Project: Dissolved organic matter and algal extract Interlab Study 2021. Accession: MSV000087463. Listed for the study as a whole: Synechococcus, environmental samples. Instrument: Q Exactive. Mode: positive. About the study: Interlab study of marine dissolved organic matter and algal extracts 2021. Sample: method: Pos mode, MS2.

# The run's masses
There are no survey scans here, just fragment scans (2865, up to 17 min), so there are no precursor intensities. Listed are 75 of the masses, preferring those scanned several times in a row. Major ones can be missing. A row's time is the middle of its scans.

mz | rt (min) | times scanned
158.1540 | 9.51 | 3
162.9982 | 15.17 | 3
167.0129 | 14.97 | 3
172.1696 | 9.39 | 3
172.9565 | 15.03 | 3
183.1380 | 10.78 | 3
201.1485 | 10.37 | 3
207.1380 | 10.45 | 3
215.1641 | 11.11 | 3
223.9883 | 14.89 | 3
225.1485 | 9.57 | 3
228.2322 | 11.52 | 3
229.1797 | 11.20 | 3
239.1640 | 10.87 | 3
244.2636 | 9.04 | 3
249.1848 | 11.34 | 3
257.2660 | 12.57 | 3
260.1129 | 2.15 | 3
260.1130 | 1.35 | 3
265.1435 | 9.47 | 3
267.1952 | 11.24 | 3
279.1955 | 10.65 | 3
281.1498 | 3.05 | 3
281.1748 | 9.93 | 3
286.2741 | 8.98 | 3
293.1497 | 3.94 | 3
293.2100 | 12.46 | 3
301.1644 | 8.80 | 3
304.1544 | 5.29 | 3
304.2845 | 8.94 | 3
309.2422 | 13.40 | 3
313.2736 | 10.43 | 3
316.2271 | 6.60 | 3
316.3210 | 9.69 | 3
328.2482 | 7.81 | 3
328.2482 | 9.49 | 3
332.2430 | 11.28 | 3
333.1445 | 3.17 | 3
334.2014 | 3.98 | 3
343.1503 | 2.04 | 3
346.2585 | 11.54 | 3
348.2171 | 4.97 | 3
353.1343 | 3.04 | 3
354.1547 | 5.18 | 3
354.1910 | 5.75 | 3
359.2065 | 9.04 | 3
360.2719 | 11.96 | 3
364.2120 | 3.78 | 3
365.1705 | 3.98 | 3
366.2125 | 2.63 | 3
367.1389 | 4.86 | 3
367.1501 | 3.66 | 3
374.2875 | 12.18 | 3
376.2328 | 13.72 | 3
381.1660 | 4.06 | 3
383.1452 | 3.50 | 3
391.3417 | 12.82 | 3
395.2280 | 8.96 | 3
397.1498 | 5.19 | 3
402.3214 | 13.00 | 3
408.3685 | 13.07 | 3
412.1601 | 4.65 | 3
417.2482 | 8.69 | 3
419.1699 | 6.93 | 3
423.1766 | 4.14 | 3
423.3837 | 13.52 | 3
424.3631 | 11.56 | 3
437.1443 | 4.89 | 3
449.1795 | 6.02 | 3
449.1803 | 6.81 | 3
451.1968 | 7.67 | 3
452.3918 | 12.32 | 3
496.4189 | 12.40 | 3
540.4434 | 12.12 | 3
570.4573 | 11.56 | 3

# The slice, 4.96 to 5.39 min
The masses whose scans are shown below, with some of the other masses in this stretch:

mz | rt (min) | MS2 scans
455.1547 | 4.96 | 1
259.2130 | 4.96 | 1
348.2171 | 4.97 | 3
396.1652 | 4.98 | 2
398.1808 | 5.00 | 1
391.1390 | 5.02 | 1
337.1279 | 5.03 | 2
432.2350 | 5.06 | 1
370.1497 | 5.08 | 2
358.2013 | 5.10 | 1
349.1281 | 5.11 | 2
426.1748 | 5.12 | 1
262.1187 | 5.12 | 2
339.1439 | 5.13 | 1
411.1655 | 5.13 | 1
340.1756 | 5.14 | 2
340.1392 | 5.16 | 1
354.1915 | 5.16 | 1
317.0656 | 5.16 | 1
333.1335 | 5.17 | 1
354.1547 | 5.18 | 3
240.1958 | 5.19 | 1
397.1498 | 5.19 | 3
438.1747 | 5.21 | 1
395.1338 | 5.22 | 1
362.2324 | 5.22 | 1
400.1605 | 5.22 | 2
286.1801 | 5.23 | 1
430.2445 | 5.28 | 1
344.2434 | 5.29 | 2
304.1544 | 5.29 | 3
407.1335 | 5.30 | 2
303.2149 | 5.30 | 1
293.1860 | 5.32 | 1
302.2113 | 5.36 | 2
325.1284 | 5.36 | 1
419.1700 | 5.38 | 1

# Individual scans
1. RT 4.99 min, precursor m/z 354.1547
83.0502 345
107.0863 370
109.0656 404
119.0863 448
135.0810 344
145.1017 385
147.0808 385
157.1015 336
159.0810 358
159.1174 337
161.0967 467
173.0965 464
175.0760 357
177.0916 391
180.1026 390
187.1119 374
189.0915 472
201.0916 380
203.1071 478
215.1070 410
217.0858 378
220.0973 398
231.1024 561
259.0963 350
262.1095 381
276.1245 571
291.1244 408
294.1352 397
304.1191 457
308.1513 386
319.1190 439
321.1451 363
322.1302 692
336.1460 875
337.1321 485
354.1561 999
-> The ion is C17H24NO7+.
Peaks:
354.1561: C17H24NO7+ precursor
336.1460: C17H22NO6+ loss of H2O
322.1302: C16H20NO6+ loss of CH4O
319.1190: C17H19O6+ loss of H2O + NH3
308.1513: C16H22NO5+ loss of CH2O2
304.1191: C16H18NO5+
294.1352: C15H20NO5+ loss of C2H4O2
291.1244: C16H19O5+ loss of CH5NO2
276.1245: C15H18NO4+ loss of C2H6O3
262.1095: C14H16NO4+ loss of C3H8O3
231.1024: C14H15O3+
220.0973: C12H14NO3+
203.1071: C13H15O2+
201.0916: C13H13O2+
189.0915: C12H13O2+
180.1026: C10H14NO2+
177.0916: C11H13O2+
175.0760: C11H11O2+
173.0965: C12H13O+
161.0967: C11H13O+
159.1174: C12H15+
159.0810: C11H11O+
157.1015: C12H13+
147.0808: C10H11O+
119.0863: C9H11+
109.0656: C7H9O+
107.0863: C8H11+
83.0502: C5H7O+

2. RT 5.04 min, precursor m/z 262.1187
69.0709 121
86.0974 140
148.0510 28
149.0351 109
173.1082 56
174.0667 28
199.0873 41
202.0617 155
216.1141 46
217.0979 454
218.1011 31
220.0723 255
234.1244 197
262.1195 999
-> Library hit: Imazapyr; C13H15N3O3; [M+H]+; c1ccc(C(=O)O)c(C2=NC(C)(C(C)C)C(=O)N2)n1.
Peaks:
262.1195: C13H16N3O3+ precursor
234.1244: C12H16N3O2+ loss of CO
220.0723: C10H10N3O3+ loss of C3H6
217.0979: C12H13N2O2+ loss of CH3NO
216.1141: C12H14N3O+ loss of CH2O2
202.0617: C10H8N3O2+ loss of C3H8O
199.0873: C12H11N2O+ loss of CH5NO2
174.0667: C9H8N3O+ loss of C4H8O2
173.1082: C11H13N2+ loss of C2H3NO3
149.0351: C7H5N2O2+
148.0510: C7H6N3O+
86.0974: C5H12N+
69.0709: C5H9+

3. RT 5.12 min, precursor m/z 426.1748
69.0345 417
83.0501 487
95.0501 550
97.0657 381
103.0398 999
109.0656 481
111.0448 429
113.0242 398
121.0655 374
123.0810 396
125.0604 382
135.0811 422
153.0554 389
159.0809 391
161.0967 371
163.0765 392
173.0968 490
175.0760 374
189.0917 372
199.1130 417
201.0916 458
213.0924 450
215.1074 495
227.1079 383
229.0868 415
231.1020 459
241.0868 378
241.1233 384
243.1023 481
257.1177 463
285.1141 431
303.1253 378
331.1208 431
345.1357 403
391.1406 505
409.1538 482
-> Best ion formula, uncertain: C20H28NO9+. A better scan would help confirm this.
Peaks:
391.1406: C20H23O8+ loss of H2O + NH3
345.1357: C19H21O6+
331.1208: C18H19O6+
303.1253: C17H19O5+
285.1141: C17H17O4+
243.1023: C15H15O3+
241.1233: C16H17O2+
229.0868: C14H13O3+
227.1079: C15H15O2+
215.1074: C14H15O2+
213.0924: C14H13O2+
201.0916: C13H13O2+
199.1130: C14H15O+
189.0917: C12H13O2+
175.0760: C11H11O2+
173.0968: C12H13O+
163.0765: C10H11O2+
161.0967: C11H13O+
159.0809: C11H11O+
153.0554: C8H9O3+
125.0604: C7H9O2+
121.0655: C8H9O+
113.0242: C5H5O3+
111.0448: C6H7O2+
109.0656: C7H9O+
103.0398: C4H7O3+
97.0657: C6H9O+
95.0501: C6H7O+
83.0501: C5H7O+
69.0345: C4H5O+

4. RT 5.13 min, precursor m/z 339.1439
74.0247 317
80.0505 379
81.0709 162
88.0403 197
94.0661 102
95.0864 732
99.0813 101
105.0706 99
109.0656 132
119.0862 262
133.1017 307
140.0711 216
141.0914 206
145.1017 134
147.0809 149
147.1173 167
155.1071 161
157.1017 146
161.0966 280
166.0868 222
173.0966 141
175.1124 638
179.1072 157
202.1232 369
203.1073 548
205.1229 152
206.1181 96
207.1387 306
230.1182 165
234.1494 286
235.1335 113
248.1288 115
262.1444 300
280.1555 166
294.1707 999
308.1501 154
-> Likely formula C17H22O7 ([M+H]+, ion C17H23O7+). A better scan would help confirm this.
Peaks:
235.1335: C14H19O3+
207.1387: C13H19O2+
205.1229: C13H17O2+
203.1073: C13H15O2+
179.1072: C11H15O2+
175.1124: C12H15O+
173.0966: C12H13O+
161.0966: C11H13O+
157.1017: C12H13+
155.1071: C9H15O2+
147.1173: C11H15+
147.0809: C10H11O+
141.0914: C8H13O2+
119.0862: C9H11+
109.0656: C7H9O+
105.0706: C8H9+
99.0813: C6H11O+
95.0864: C7H11+
81.0709: C6H9+

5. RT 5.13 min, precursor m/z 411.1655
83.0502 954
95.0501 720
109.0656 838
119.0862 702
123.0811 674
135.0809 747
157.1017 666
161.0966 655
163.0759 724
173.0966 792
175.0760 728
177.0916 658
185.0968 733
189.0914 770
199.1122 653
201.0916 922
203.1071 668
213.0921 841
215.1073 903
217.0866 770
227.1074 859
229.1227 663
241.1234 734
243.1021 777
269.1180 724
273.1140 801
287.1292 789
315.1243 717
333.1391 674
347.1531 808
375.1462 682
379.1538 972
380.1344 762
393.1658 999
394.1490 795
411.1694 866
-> Best ion formula, uncertain: C20H27O9+. Another ion of the same compound would help confirm this.
Peaks:
411.1694: C20H27O9+ precursor
375.1462: C20H23O7+ loss of 2 H2O
315.1243: C18H19O5+
287.1292: C17H19O4+
273.1140: C16H17O4+
241.1234: C16H17O2+
227.1074: C15H15O2+
217.0866: C13H13O3+
215.1073: C14H15O2+
213.0921: C14H13O2+
203.1071: C13H15O2+
201.0916: C13H13O2+
199.1122: C14H15O+
189.0914: C12H13O2+
185.0968: C13H13O+
177.0916: C11H13O2+
175.0760: C11H11O2+
173.0966: C12H13O+
163.0759: C10H11O2+
161.0966: C11H13O+
157.1017: C12H13+
119.0862: C9H11+
109.0656: C7H9O+
95.0501: C6H7O+
83.0502: C5H7O+

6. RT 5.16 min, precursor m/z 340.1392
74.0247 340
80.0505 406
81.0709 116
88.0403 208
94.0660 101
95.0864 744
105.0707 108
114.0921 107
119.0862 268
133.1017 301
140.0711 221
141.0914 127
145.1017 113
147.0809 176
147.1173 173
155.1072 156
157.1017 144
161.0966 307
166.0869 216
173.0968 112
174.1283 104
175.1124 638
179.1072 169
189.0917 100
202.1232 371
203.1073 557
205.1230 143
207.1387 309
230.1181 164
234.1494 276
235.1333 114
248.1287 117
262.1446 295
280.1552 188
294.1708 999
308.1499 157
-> The ion is C16H22NO7+.
Peaks:
262.1446: C15H20NO3+ loss of CH2O4
234.1494: C14H20NO2+
230.1181: C14H16NO2+
207.1387: C13H19O2+
205.1230: C13H17O2+
203.1073: C13H15O2+
202.1232: C13H16NO+
189.0917: C12H13O2+
179.1072: C11H15O2+
175.1124: C12H15O+
174.1283: C12H16N+
173.0968: C12H13O+
166.0869: C9H12NO2+
161.0966: C11H13O+
157.1017: C12H13+
155.1072: C9H15O2+
147.1173: C11H15+
147.0809: C10H11O+
141.0914: C8H13O2+
140.0711: C7H10NO2+
119.0862: C9H11+
114.0921: C6H12NO+
105.0707: C8H9+
95.0864: C7H11+
94.0660: C6H8N+
88.0403: C3H6NO2+
81.0709: C6H9+
80.0505: C5H6N+
74.0247: C2H4NO2+

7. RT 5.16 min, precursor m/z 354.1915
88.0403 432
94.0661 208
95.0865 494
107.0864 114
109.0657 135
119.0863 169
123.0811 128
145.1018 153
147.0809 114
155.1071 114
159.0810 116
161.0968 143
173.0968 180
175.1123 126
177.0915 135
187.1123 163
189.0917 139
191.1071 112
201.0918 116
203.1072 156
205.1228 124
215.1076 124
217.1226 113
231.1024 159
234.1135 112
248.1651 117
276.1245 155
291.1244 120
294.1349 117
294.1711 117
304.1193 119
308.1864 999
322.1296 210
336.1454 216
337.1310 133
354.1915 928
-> The ion is C18H28NO6+.
Peaks:
354.1915: C18H28NO6+ precursor
294.1711: C16H24NO4+ loss of C2H4O2
294.1349: C15H20NO5+ loss of C3H8O
291.1244: C16H19O5+
276.1245: C15H18NO4+
234.1135: C13H16NO3+
205.1228: C13H17O2+
203.1072: C13H15O2+
191.1071: C12H15O2+
189.0917: C12H13O2+
187.1123: C13H15O+
177.0915: C11H13O2+
175.1123: C12H15O+
173.0968: C12H13O+
161.0968: C11H13O+
159.0810: C11H11O+
155.1071: C9H15O2+
147.0809: C10H11O+
119.0863: C9H11+
109.0657: C7H9O+
107.0864: C8H11+
95.0865: C7H11+
94.0661: C6H8N+
88.0403: C3H6NO2+

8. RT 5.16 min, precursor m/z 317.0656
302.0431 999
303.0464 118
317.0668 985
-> The ion is C16H13O7+.
Peaks:
317.0668: C16H13O7+ precursor
302.0431: C15H10O7+•

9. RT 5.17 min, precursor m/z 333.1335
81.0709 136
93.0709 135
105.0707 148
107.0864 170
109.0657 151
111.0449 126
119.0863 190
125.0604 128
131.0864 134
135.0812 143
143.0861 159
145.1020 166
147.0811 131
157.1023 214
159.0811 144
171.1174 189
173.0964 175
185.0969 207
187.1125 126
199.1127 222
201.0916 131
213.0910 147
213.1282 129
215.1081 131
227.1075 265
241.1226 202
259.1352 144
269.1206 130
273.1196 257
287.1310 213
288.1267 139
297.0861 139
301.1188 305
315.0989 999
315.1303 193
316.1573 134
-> Likely formula C18H20O6 ([M+H]+, ion C18H21O6+).
Peaks:
259.1352: C16H19O3+ loss of C2H2O3
227.1075: C15H15O2+
215.1081: C14H15O2+
213.1282: C15H17O+
201.0916: C13H13O2+
199.1127: C14H15O+
187.1125: C13H15O+
185.0969: C13H13O+
173.0964: C12H13O+
171.1174: C13H15+
159.0811: C11H11O+
157.1023: C12H13+
147.0811: C10H11O+
143.0861: C11H11+
131.0864: C10H11+
125.0604: C7H9O2+
119.0863: C9H11+
111.0449: C6H7O2+
109.0657: C7H9O+
107.0864: C8H11+
105.0707: C8H9+
93.0709: C7H9+
81.0709: C6H9+

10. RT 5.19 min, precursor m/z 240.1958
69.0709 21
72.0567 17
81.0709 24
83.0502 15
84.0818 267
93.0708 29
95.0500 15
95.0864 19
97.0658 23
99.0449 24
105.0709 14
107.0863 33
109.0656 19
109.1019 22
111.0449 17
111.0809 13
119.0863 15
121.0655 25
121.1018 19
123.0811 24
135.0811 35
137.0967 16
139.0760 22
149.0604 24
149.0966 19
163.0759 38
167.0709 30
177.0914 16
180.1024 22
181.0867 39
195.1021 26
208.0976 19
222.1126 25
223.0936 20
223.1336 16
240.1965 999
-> The ion is C14H26NO2+.
Peaks:
240.1965: C14H26NO2+ precursor
139.0760: C8H11O2+
137.0967: C9H13O+
121.0655: C8H9O+
119.0863: C9H11+
111.0809: C7H11O+
111.0449: C6H7O2+
109.1019: C8H13+
109.0656: C7H9O+
107.0863: C8H11+
105.0709: C8H9+
99.0449: C5H7O2+
97.0658: C6H9O+
95.0864: C7H11+
95.0500: C6H7O+
93.0708: C7H9+
84.0818: C5H10N+
83.0502: C5H7O+
81.0709: C6H9+
69.0709: C5H9+

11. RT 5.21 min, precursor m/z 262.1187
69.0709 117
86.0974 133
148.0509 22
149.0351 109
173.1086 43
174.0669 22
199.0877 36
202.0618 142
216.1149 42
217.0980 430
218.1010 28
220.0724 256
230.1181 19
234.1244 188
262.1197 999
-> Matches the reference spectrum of Imazapyr. Formula C13H15N3O3, ion [M+H]+, structure CC(C)C1(C)N=C(c2ncccc2C(=O)O)NC1=O.
Peaks:
262.1197: C13H16N3O3+ precursor
234.1244: C12H16N3O2+ loss of CO
220.0724: C10H10N3O3+ loss of C3H6
217.0980: C12H13N2O2+ loss of CH3NO
216.1149: C12H14N3O+ loss of CH2O2
202.0618: C10H8N3O2+ loss of C3H8O
199.0877: C12H11N2O+ loss of CH5NO2
174.0669: C9H8N3O+ loss of C4H8O2
173.1086: C11H13N2+ loss of C2H3NO3
149.0351: C7H5N2O2+
148.0509: C7H6N3O+
86.0974: C5H12N+
69.0709: C5H9+

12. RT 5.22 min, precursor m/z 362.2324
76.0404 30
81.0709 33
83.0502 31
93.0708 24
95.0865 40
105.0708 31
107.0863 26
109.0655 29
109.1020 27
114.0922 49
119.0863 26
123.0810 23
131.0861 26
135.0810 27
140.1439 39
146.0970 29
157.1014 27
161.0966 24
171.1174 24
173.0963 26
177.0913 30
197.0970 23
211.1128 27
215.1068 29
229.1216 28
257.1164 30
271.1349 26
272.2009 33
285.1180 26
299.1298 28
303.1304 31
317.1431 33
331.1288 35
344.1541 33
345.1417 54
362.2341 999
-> Best ion formula, uncertain: C21H32NO4+.
Peaks:
362.2341: C21H32NO4+ precursor
197.0970: C14H13O+
177.0913: C11H13O2+
173.0963: C12H13O+
171.1174: C13H15+
161.0966: C11H13O+
157.1014: C12H13+
146.0970: C10H12N+
140.1439: C9H18N+
131.0861: C10H11+
119.0863: C9H11+
114.0922: C6H12NO+
109.1020: C8H13+
109.0655: C7H9O+
107.0863: C8H11+
105.0708: C8H9+
95.0865: C7H11+
93.0708: C7H9+
83.0502: C5H7O+
81.0709: C6H9+
76.0404: C2H6NO2+

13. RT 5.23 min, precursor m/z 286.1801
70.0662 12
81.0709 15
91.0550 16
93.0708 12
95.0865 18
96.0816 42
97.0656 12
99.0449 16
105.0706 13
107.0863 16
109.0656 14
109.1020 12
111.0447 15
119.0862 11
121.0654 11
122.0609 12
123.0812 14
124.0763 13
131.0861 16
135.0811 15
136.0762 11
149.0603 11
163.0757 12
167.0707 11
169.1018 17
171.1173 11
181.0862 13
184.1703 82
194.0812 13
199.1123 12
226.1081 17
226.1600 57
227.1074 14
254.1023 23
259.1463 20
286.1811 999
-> The ion is C18H24NO2+.
Peaks:
286.1811: C18H24NO2+ precursor
227.1074: C15H15O2+ loss of C3H9N
226.1600: C16H20N+ loss of C2H4O2
199.1123: C14H15O+ loss of C4H9NO
171.1173: C13H15+
169.1018: C13H13+
163.0757: C10H11O2+
149.0603: C9H9O2+
136.0762: C8H10NO+
131.0861: C10H11+
124.0763: C7H10NO+
122.0609: C7H8NO+
121.0654: C8H9O+
119.0862: C9H11+
111.0447: C6H7O2+
109.1020: C8H13+
109.0656: C7H9O+
107.0863: C8H11+
105.0706: C8H9+
99.0449: C5H7O2+
97.0656: C6H9O+
96.0816: C6H10N+
95.0865: C7H11+
93.0708: C7H9+
91.0550: C7H7+
81.0709: C6H9+
70.0662: C4H8N+

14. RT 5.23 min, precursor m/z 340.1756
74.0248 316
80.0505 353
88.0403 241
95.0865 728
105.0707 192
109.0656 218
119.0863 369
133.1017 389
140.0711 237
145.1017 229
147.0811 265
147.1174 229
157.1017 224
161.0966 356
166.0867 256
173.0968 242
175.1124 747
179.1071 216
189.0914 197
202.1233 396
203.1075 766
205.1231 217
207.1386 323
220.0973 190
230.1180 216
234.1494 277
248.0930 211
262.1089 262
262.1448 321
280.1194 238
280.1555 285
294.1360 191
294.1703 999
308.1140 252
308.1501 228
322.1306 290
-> Mass differences fit C2H6O to 294.1360, C2H4O2 to 280.1555. Small ions: 173.0968 C12H13O+, 147.1174 C11H15+, 147.0811 C10H11O+, 140.0711 C7H10NO2+, 119.0863 C9H11+, 109.0656 C7H9O+, 105.0707 C8H9+, 95.0865 C7H11+, 88.0403 C3H6NO2+.

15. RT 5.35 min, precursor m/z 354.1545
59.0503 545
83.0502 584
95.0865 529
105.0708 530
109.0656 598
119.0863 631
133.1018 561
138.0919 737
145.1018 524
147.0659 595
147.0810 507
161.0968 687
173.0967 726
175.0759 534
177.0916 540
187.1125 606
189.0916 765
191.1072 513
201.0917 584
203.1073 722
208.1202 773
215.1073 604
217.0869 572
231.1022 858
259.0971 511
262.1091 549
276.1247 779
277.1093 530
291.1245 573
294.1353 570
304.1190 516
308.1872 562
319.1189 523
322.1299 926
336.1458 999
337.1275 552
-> The ion is C17H24NO7+.
Peaks:
336.1458: C17H22NO6+ loss of H2O
322.1299: C16H20NO6+ loss of CH4O
319.1189: C17H19O6+ loss of H2O + NH3
304.1190: C16H18NO5+
294.1353: C15H20NO5+ loss of C2H4O2
291.1245: C16H19O5+ loss of CH5NO2
277.1093: C15H17O5+ loss of C2H7NO2
276.1247: C15H18NO4+ loss of C2H6O3
262.1091: C14H16NO4+ loss of C3H8O3
231.1022: C14H15O3+
217.0869: C13H13O3+
215.1073: C14H15O2+
208.1202: C8H18NO5+
203.1073: C13H15O2+
201.0917: C13H13O2+
191.1072: C12H15O2+
189.0916: C12H13O2+
187.1125: C13H15O+
177.0916: C11H13O2+
175.0759: C11H11O2+
173.0967: C12H13O+
161.0968: C11H13O+
147.0810: C10H11O+
147.0659: C6H11O4+
119.0863: C9H11+
109.0656: C7H9O+
105.0708: C8H9+
95.0865: C7H11+
83.0502: C5H7O+
59.0503: C3H7O+

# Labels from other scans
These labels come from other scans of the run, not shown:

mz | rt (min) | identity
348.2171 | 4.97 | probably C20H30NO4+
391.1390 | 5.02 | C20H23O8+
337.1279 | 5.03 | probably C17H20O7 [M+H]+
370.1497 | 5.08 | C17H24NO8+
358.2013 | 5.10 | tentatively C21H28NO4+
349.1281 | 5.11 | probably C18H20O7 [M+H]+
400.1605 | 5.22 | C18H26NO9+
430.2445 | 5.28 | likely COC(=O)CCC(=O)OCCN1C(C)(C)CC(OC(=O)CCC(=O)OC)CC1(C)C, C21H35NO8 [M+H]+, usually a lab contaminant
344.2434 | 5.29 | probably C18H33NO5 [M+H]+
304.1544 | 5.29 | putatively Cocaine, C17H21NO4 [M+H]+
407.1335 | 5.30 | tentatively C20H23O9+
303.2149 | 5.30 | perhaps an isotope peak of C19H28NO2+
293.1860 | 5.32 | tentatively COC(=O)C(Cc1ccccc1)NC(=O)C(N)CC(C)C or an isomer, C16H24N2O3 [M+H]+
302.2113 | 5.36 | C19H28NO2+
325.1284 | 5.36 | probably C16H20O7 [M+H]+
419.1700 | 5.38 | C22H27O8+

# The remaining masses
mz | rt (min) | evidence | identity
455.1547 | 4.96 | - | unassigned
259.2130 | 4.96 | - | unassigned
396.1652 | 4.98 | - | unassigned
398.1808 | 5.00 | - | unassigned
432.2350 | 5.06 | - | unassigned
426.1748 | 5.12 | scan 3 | tentatively C20H28NO9+
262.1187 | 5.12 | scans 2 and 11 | putatively Imazapyr, C13H15N3O3 [M+H]+
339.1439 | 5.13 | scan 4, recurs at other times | probably C17H22O7 [M+H]+ (perhaps background, or a peak's tail)
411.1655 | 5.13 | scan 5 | tentatively C20H27O9+
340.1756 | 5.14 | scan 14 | unassigned
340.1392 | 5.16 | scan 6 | C16H22NO7+
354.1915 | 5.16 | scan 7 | C18H28NO6+
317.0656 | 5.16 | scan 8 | C16H13O7+
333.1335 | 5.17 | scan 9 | probably C18H20O6 [M+H]+
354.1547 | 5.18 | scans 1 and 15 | C17H24NO7+
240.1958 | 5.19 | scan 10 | C14H26NO2+
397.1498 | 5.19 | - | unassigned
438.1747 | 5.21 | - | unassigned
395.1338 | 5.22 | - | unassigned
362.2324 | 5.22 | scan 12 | tentatively C21H32NO4+
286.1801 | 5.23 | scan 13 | C18H24NO2+